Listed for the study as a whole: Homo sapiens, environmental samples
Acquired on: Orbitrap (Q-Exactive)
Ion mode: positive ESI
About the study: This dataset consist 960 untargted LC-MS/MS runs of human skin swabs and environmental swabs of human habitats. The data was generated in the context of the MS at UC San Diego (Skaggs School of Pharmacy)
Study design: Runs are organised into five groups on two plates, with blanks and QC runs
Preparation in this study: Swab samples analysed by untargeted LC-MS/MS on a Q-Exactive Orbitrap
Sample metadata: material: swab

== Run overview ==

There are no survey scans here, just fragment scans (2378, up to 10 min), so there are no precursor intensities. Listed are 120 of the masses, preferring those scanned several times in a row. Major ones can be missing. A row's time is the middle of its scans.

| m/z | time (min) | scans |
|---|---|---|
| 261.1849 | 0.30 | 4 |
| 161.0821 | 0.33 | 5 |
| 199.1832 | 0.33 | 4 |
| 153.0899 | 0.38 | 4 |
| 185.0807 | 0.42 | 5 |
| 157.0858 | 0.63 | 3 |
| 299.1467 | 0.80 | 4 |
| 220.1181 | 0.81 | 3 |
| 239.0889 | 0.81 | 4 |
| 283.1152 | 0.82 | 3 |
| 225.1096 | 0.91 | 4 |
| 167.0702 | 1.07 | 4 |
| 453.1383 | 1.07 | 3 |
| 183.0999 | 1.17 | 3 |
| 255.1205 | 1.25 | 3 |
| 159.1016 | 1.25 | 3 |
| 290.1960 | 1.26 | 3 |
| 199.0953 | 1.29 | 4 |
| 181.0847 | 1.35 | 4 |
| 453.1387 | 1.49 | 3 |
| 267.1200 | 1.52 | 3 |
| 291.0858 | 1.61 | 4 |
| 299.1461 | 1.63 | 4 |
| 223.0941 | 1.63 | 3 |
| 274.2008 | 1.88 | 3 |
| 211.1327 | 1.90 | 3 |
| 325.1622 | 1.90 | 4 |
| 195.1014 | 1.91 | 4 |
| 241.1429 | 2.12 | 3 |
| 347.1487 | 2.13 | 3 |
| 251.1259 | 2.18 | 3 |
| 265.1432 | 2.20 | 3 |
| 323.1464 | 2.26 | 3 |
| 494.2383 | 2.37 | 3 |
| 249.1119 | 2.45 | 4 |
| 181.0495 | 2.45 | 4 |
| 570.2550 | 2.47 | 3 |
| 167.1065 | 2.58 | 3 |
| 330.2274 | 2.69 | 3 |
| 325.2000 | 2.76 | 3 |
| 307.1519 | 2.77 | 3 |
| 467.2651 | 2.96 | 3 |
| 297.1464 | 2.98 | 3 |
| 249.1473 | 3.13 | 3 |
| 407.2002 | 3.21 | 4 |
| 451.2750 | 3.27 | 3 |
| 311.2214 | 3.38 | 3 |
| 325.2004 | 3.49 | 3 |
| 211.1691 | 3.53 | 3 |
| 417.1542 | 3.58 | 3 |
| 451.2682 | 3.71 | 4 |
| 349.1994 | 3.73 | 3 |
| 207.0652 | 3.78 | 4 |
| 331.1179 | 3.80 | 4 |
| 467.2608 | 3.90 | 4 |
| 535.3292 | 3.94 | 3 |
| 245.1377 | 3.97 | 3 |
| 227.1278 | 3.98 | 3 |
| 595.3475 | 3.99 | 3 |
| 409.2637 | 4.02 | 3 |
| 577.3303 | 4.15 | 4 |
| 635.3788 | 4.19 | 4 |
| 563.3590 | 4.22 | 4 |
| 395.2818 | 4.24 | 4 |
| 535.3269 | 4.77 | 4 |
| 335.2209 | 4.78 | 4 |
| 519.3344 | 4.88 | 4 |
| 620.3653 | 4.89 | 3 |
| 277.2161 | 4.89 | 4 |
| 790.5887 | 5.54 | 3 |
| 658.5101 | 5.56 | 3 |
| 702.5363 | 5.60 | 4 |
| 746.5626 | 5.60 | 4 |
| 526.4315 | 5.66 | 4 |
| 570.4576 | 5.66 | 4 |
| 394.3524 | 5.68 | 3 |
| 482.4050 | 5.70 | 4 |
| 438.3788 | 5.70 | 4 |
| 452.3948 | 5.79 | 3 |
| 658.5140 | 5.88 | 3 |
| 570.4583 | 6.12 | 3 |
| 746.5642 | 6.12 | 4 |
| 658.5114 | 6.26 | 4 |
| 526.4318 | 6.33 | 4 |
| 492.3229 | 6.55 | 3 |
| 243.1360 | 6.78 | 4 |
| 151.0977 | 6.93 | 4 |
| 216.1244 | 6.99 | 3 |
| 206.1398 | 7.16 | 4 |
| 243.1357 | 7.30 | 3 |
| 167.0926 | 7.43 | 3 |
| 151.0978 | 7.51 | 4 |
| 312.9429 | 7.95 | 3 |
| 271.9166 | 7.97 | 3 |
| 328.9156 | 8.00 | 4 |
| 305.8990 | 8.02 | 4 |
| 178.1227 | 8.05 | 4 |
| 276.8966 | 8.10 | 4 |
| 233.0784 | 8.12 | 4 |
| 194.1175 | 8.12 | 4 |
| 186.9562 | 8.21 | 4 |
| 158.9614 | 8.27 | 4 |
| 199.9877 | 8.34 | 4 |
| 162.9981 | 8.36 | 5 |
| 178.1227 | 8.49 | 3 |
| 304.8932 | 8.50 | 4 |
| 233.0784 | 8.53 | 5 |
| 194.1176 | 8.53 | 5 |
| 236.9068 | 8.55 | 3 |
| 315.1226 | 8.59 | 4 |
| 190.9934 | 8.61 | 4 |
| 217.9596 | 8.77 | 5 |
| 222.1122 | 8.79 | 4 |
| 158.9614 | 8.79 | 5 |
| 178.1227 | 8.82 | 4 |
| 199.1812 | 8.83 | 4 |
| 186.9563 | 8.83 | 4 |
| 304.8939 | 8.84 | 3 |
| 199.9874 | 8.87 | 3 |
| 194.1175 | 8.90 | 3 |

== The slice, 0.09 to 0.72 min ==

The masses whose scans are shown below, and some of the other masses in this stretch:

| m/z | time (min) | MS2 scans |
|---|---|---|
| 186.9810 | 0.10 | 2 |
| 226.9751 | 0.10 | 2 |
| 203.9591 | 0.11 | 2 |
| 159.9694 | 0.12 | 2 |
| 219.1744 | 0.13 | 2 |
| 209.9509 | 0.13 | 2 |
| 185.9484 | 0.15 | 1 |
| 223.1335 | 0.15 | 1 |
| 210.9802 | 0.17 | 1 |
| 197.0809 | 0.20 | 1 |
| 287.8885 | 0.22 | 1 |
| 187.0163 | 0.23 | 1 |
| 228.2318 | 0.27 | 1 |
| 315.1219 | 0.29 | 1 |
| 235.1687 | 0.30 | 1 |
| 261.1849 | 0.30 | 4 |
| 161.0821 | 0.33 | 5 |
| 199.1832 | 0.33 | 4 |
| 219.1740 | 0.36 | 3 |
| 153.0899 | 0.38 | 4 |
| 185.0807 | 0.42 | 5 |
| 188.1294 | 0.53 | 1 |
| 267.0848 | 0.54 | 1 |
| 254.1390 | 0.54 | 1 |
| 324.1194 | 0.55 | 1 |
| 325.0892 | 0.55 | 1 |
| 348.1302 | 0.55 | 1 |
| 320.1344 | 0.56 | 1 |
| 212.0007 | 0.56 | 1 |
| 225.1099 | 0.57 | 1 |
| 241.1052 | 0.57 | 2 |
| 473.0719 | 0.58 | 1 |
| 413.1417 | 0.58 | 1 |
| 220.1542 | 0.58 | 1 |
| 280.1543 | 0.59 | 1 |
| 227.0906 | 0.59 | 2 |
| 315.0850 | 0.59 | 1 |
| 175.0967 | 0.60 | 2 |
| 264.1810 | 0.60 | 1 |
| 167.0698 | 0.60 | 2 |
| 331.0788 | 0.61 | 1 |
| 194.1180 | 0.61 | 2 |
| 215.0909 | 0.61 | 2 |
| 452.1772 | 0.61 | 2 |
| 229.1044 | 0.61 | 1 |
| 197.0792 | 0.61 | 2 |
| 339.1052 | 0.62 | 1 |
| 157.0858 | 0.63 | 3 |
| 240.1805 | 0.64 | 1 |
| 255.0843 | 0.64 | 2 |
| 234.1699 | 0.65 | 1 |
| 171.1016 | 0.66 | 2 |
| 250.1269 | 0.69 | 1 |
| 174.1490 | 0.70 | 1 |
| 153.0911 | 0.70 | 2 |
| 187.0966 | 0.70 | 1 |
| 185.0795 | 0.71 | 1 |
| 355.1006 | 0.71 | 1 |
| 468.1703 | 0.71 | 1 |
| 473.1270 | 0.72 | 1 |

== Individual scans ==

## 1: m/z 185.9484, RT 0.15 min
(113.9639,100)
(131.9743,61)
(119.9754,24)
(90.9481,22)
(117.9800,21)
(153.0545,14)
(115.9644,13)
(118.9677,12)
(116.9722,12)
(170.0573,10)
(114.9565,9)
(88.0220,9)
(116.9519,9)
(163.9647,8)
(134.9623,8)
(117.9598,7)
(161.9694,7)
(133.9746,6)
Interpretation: Likely inorganic or metal-containing ion. Estimated probability 0.80.

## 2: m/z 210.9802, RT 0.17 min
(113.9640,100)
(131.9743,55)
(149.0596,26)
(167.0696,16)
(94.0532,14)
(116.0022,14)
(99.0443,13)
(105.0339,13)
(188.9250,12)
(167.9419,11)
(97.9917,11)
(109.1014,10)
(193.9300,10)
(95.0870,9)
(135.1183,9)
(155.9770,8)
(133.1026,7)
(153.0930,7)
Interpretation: Not annotated.

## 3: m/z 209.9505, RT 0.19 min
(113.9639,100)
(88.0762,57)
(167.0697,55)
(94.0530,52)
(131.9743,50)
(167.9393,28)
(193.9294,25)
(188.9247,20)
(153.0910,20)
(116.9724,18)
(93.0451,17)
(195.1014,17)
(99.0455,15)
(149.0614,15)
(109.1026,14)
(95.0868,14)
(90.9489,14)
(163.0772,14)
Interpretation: Losses from the precursor: C2H2O to 167.9393.

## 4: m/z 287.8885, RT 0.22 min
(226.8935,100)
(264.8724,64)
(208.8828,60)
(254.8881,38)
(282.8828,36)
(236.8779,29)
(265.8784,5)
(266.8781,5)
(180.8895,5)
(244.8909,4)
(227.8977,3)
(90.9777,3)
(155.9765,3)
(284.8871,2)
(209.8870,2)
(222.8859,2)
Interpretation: Likely inorganic or metal-containing ion. Estimated probability 0.80.

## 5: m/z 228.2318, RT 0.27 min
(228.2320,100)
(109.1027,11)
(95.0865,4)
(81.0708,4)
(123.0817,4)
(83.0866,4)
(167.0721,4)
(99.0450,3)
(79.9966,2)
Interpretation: Composition C14H30NO+; not identified further.

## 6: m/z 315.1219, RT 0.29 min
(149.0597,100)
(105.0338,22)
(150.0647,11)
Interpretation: Likely Diethylene glycol dibenzoate, O=C(OCCOCCOC(=O)c1ccccc1)c1ccccc1 or a close isomer (C18H18O5, [M+H]+). Estimated probability 0.89.
Chance of each structure for C18H18O5 [M+H]+:
- Diethylene glycol dibenzoate, O=C(OCCOCCOC(=O)c1ccccc1)c1ccccc1: 0.42
- something else: 0.58
Fragment ions:
- 105.0338 C7H5O+
- 149.0597 C9H9O2+ (C9H10O3 lost)

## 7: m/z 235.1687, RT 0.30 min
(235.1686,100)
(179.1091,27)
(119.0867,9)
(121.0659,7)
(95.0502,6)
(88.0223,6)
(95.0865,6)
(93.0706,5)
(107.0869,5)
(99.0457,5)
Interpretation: Composition C15H23O2+; not identified further.

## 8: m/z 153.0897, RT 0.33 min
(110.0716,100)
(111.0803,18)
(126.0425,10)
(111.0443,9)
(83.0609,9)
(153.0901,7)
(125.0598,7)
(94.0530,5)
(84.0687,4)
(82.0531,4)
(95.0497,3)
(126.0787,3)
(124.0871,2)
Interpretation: Likely formula C9H12O2 ([M+H]+, ion C9H13O2+).

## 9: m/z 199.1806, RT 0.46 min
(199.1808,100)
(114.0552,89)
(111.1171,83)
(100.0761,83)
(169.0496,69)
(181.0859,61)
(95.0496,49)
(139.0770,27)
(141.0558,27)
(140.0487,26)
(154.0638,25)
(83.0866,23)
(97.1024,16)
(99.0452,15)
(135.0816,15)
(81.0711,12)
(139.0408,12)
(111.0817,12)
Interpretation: Ion formula probably C11H23N2O+. Another ion of the same compound would help confirm this. Much of the strong signal is not assigned to this ion.

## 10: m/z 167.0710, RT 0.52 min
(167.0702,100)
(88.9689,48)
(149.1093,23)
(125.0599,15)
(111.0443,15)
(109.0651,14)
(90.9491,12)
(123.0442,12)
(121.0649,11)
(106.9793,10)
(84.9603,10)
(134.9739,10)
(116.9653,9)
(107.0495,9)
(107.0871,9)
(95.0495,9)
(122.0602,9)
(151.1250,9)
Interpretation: Likely formula C9H10O3 ([M+H]+, ion C9H11O3+).

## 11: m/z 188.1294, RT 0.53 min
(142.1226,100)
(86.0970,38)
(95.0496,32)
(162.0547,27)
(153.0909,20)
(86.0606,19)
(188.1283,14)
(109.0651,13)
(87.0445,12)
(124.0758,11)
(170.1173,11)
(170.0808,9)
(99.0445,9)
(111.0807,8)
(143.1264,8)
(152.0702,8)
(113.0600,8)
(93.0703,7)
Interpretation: Likely formula C9H17NO3 ([M+H]+, ion C9H18NO3+). Estimated probability 0.78.
Fragment ions:
- 86.0606 C4H8NO+ (C5H10O2 lost)
- 86.0970 C5H12N+ (C4H6O3 lost)
- 87.0445 C4H7O2+ (C5H11NO lost)
- 93.0703 C7H9+
- 95.0496 C6H7O+
- 99.0445 C5H7O2+ (C4H11NO lost)
- 109.0651 C7H9O+
- 111.0807 C7H11O+ (C2H7NO2 lost)
- 113.0600 C6H9O2+ (C3H9NO lost)
- 124.0758 C7H10NO+
- 142.1226 C8H16NO+ (CH2O2 lost)
- 170.1173 C9H16NO2+ (H2O lost)
- 188.1283 C9H18NO3+ (precursor)

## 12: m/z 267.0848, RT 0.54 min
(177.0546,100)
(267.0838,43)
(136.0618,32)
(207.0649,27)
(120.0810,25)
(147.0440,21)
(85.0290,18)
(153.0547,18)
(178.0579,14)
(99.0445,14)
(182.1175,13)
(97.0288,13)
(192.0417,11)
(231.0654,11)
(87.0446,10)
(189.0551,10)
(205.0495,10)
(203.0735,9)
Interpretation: Losses from the precursor: C2H4O2 to 207.0649. By mass alone: 120.0810 C8H10N+, 99.0445 C5H7O2+, 97.0288 C5H5O2+, 87.0446 C4H7O2+, 85.0290 C4H5O2+.

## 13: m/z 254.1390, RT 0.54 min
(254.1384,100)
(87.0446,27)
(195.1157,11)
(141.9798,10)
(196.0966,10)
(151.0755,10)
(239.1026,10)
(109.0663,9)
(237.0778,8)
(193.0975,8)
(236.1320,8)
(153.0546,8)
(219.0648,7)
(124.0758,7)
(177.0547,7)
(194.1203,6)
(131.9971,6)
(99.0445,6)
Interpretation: By mass alone: 124.0758 C7H10NO+, 99.0445 C5H7O2+, 87.0446 C4H7O2+.

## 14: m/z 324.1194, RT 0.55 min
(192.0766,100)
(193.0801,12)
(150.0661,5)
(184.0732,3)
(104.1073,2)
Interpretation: Losses from the precursor: C5H8O4 to 192.0766. Ranked ion formulas (unconfirmed): C14H18N3O6+, score 0.28.

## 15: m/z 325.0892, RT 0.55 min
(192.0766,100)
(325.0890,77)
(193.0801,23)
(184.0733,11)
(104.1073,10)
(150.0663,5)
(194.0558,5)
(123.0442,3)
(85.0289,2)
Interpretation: Ion formula probably C13H18NaO8+. Estimated probability 0.85.

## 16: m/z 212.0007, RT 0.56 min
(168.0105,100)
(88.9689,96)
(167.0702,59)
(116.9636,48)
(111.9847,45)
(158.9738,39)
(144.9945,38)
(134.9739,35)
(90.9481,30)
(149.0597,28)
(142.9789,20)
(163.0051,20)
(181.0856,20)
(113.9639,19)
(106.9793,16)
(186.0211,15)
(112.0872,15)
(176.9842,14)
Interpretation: Probably not a sample metabolite as such: iron adduct ion, FeC7H10NO3+. Estimated probability 0.93.

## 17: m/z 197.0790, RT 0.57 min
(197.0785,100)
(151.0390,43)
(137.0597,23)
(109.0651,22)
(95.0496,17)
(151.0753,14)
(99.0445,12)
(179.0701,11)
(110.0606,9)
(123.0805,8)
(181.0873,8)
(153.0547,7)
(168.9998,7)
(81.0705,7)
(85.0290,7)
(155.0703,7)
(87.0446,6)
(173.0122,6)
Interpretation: Composition C8H14NaO4+; not identified further. Another ion of the same compound would help confirm this.

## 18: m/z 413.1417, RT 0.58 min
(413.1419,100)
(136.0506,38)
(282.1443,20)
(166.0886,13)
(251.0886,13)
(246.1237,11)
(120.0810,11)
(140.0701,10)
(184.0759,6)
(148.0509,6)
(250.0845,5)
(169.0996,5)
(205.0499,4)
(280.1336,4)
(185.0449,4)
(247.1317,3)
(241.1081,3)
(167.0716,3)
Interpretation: Losses from the precursor: C6H10O5 to 251.0886. By mass alone: 120.0810 C8H10N+.

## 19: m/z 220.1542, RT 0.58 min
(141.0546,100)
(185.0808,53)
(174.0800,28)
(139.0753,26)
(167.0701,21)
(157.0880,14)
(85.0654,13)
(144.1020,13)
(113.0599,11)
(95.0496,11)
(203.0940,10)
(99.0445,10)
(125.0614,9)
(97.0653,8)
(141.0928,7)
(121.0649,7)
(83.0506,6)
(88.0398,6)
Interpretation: Ion formula probably C10H22NO4+. This scan alone may not settle the call. Much of the strong signal is not assigned to this ion.

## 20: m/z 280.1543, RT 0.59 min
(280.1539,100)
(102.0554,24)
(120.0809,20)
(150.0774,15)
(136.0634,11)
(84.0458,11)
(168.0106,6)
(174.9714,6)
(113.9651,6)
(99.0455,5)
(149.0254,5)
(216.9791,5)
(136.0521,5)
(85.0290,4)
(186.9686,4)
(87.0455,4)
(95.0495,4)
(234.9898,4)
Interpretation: Ion formula probably C15H22NO4+.

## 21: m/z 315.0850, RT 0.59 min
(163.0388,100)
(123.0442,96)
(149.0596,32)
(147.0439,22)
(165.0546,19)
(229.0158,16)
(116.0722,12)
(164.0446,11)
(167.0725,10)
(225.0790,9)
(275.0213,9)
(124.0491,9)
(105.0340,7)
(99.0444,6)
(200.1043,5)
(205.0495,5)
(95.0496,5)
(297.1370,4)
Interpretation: By mass alone: 123.0442 C7H7O2+, 99.0444 C5H7O2+. Ranked ion formulas (unconfirmed): C11H16N4O5P+, score 0.29.

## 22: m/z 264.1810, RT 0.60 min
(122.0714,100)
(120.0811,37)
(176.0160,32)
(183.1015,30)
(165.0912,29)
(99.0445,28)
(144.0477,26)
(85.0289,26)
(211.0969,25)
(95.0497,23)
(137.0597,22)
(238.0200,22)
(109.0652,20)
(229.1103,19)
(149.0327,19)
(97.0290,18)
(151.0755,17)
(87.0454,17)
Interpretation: Ion formula probably C12H26NO5+. Another ion of the same compound would help confirm this.

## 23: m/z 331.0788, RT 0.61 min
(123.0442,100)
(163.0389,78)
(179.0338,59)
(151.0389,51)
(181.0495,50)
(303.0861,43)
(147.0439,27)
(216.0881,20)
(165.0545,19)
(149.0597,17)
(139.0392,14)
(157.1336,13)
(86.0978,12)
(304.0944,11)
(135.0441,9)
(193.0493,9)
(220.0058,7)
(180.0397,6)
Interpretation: By mass alone: 139.0392 C7H7O3+, 123.0442 C7H7O2+.

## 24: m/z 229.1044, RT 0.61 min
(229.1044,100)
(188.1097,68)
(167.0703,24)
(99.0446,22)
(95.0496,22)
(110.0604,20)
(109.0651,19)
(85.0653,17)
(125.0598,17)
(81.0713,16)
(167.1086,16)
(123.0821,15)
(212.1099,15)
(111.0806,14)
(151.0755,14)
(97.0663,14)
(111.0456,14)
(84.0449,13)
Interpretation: By mass alone: 110.0604 C6H8NO+, 85.0653 C5H9O+.

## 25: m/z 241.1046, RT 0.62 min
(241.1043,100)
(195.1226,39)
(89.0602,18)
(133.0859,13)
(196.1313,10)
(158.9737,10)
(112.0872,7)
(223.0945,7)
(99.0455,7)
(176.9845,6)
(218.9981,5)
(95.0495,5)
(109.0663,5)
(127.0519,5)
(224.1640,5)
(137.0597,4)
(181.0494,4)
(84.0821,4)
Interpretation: Losses from the precursor: H2O to 223.0945. By mass alone: 89.0602 C4H9O2+.

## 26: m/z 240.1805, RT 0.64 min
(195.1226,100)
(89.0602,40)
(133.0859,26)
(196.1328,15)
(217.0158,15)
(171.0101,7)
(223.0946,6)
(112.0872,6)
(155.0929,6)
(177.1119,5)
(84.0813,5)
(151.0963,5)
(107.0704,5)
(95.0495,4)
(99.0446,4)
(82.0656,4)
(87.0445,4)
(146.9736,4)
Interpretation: [M+NH4]+ of C10H22O5; best candidate, uncertain: 3,6,9,12-Tetraoxatetradecan-1-ol, CCOCCOCCOCCOCCO. Estimated probability 0.67. Likely class: Organooxygen compounds.
Chance of each structure for C10H22O5 [M+NH4]+:
- 3,6,9,12-Tetraoxatetradecan-1-ol, CCOCCOCCOCCOCCO: 0.67
- something else: 0.33
Fragment ions:
- 89.0602 C4H9O2+
- 95.0495 C6H7O+
- 107.0704 C4H11O3+ (C6H15NO2 lost)
- 151.0963 C6H15O4+ (C4H11NO lost)
- 177.1119 C8H17O4+
- 195.1226 C8H19O5+ (C2H7N lost)

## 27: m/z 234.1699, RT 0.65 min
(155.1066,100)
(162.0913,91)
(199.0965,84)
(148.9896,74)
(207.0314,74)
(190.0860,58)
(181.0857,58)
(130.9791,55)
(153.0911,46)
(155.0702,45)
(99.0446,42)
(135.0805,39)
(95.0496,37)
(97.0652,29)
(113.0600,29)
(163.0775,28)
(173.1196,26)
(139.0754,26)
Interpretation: Likely formula C11H20O4 ([M+NH4]+, ion C11H24NO4+). Much of the strong signal is not assigned to this ion.

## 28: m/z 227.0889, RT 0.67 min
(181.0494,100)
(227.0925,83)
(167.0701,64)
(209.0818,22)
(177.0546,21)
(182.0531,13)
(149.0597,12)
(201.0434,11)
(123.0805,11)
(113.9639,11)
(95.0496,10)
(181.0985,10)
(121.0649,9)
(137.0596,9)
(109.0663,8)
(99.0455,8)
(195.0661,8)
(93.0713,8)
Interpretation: Unassigned.

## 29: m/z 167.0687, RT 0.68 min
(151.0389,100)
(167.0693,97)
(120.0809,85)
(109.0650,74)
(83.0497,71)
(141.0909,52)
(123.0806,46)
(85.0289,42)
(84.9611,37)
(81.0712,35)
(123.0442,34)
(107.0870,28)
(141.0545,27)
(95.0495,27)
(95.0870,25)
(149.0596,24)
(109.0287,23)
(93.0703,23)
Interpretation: By mass alone: 123.0442 C7H7O2+, 109.0650 C7H9O+, 109.0287 C6H5O2+, 95.0495 C6H7O+, 85.0289 C4H5O2+, 83.0497 C5H7O+.

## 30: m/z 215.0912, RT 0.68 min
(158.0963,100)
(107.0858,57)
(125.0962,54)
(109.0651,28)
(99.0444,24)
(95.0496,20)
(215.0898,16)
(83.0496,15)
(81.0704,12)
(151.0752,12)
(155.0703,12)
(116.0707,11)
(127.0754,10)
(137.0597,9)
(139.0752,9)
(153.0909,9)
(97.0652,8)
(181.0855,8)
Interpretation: Ion formula probably C10H15O5+. Estimated probability 0.58.
Fragment ions:
- 81.0704 C6H9+ (C4H6O5 lost)
- 83.0496 C5H7O+ (C5H8O4 lost)
- 95.0496 C6H7O+ (C4H8O4 lost)
- 97.0652 C6H9O+ (C4H6O4 lost)
- 99.0444 C5H7O2+ (C5H8O3 lost)
- 107.0858 C8H11+ (C2H4O5 lost)
- 109.0651 C7H9O+ (C3H6O4 lost)
- 127.0754 C7H11O2+ (C3H4O3 lost)
- 137.0597 C8H9O2+ (C2H6O3 lost)
- 139.0752 C8H11O2+ (C2H4O3 lost)
- 151.0752 C9H11O2+ (CH2O2 + H2O lost)
- 155.0703 C8H11O3+ (C2H4O2 lost)
- 215.0898 C10H15O5+ (precursor)

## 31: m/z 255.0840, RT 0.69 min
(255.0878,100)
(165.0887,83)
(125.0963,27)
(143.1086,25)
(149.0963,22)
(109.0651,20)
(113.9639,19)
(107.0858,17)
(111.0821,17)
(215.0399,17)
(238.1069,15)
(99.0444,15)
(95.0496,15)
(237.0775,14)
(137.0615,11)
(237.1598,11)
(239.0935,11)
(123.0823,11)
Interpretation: By mass alone: 109.0651 C7H9O+, 99.0444 C5H7O2+, 95.0496 C6H7O+.

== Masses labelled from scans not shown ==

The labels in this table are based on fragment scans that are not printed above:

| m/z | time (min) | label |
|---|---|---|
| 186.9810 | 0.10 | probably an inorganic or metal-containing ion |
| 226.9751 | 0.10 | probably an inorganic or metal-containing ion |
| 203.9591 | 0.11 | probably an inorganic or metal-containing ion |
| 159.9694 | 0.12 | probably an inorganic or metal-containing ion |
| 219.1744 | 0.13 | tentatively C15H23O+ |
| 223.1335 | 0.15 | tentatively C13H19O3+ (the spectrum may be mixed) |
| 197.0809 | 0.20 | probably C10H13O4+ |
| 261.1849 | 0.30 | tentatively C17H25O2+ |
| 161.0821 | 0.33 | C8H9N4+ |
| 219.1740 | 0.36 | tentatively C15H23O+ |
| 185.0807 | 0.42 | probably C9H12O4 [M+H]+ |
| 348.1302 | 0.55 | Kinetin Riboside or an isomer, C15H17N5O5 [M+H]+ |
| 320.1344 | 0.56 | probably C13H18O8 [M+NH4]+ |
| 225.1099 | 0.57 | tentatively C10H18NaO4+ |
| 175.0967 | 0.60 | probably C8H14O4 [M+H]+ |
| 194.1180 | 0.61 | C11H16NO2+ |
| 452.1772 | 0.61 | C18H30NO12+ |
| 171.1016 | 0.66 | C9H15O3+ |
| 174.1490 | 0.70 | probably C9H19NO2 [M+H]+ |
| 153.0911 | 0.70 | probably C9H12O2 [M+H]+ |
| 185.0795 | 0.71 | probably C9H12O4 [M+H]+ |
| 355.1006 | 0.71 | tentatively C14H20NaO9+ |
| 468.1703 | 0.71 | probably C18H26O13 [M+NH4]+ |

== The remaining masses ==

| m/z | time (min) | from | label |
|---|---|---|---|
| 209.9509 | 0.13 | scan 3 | unassigned |
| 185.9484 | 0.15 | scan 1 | probably an inorganic or metal-containing ion |
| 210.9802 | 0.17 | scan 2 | unassigned |
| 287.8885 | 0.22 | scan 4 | probably an inorganic or metal-containing ion |
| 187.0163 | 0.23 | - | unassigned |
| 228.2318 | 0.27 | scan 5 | probably C14H30NO+ |
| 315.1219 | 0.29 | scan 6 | likely Diethylene glycol dibenzoate or an isomer, C18H18O5 [M+H]+, usually a lab contaminant |
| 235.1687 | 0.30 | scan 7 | probably C15H23O2+ |
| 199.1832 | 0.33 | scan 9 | tentatively C11H23N2O+ (the spectrum may be mixed) |
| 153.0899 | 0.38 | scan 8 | probably C9H12O2 [M+H]+ |
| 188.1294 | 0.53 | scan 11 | probably C9H17NO3 [M+H]+ |
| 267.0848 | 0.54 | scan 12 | unassigned |
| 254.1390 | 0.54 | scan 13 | unassigned |
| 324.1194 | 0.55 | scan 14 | unassigned |
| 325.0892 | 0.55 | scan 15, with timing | probably [M+Na]+ of the molecule that gives 320.1344 (C13H18O8) |
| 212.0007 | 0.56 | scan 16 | probably an iron adduct ion |
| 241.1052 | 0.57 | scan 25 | unassigned |
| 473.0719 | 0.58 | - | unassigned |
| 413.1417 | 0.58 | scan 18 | unassigned |
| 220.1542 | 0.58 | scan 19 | tentatively C10H22NO4+ (the spectrum may be mixed) |
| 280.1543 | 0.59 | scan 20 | tentatively C15H22NO4+ |
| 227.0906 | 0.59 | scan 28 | unassigned |
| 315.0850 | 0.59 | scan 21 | unassigned |
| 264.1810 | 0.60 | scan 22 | tentatively C12H26NO5+ |
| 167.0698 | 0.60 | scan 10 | probably C9H10O3 [M+H]+ |
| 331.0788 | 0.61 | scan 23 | unassigned |
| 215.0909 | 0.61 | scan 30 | tentatively C10H15O5+ |
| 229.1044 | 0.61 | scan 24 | unassigned |
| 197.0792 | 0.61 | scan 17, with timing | probably [M+Na]+ of the molecule that gives 175.0967 (C8H14O4) |
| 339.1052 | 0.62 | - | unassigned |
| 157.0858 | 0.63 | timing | probably [M+H-H2O]+ of the molecule that gives 175.0967 (C8H14O4) |
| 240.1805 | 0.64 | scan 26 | tentatively 3,6,9,12-Tetraoxatetradecan-1-ol, C10H22O5 [M+NH4]+, usually a lab contaminant |
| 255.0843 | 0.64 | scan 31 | unassigned |
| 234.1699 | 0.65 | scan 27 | probably C11H20O4 [M+NH4]+ (the spectrum may be mixed) |
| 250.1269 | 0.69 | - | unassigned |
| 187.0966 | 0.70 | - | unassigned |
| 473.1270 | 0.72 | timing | probably [M+Na]+ of the molecule that gives 468.1703 (C18H26O13) |

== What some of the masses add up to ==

- At 0.56 min, 2 masses probably come from one molecule, C13H18O8: 320.1344 [M+NH4]+ and 325.0892 [M+Na]+.
- At 0.60 min, 3 masses probably come from one molecule, C8H14O4: 175.0967 [M+H]+, 197.0792 [M+Na]+ and 157.0858 [M+H-H2O]+.
- At 0.71 min, 2 masses probably come from one molecule, C18H26O13: 468.1703 [M+NH4]+ and 473.1270 [M+Na]+.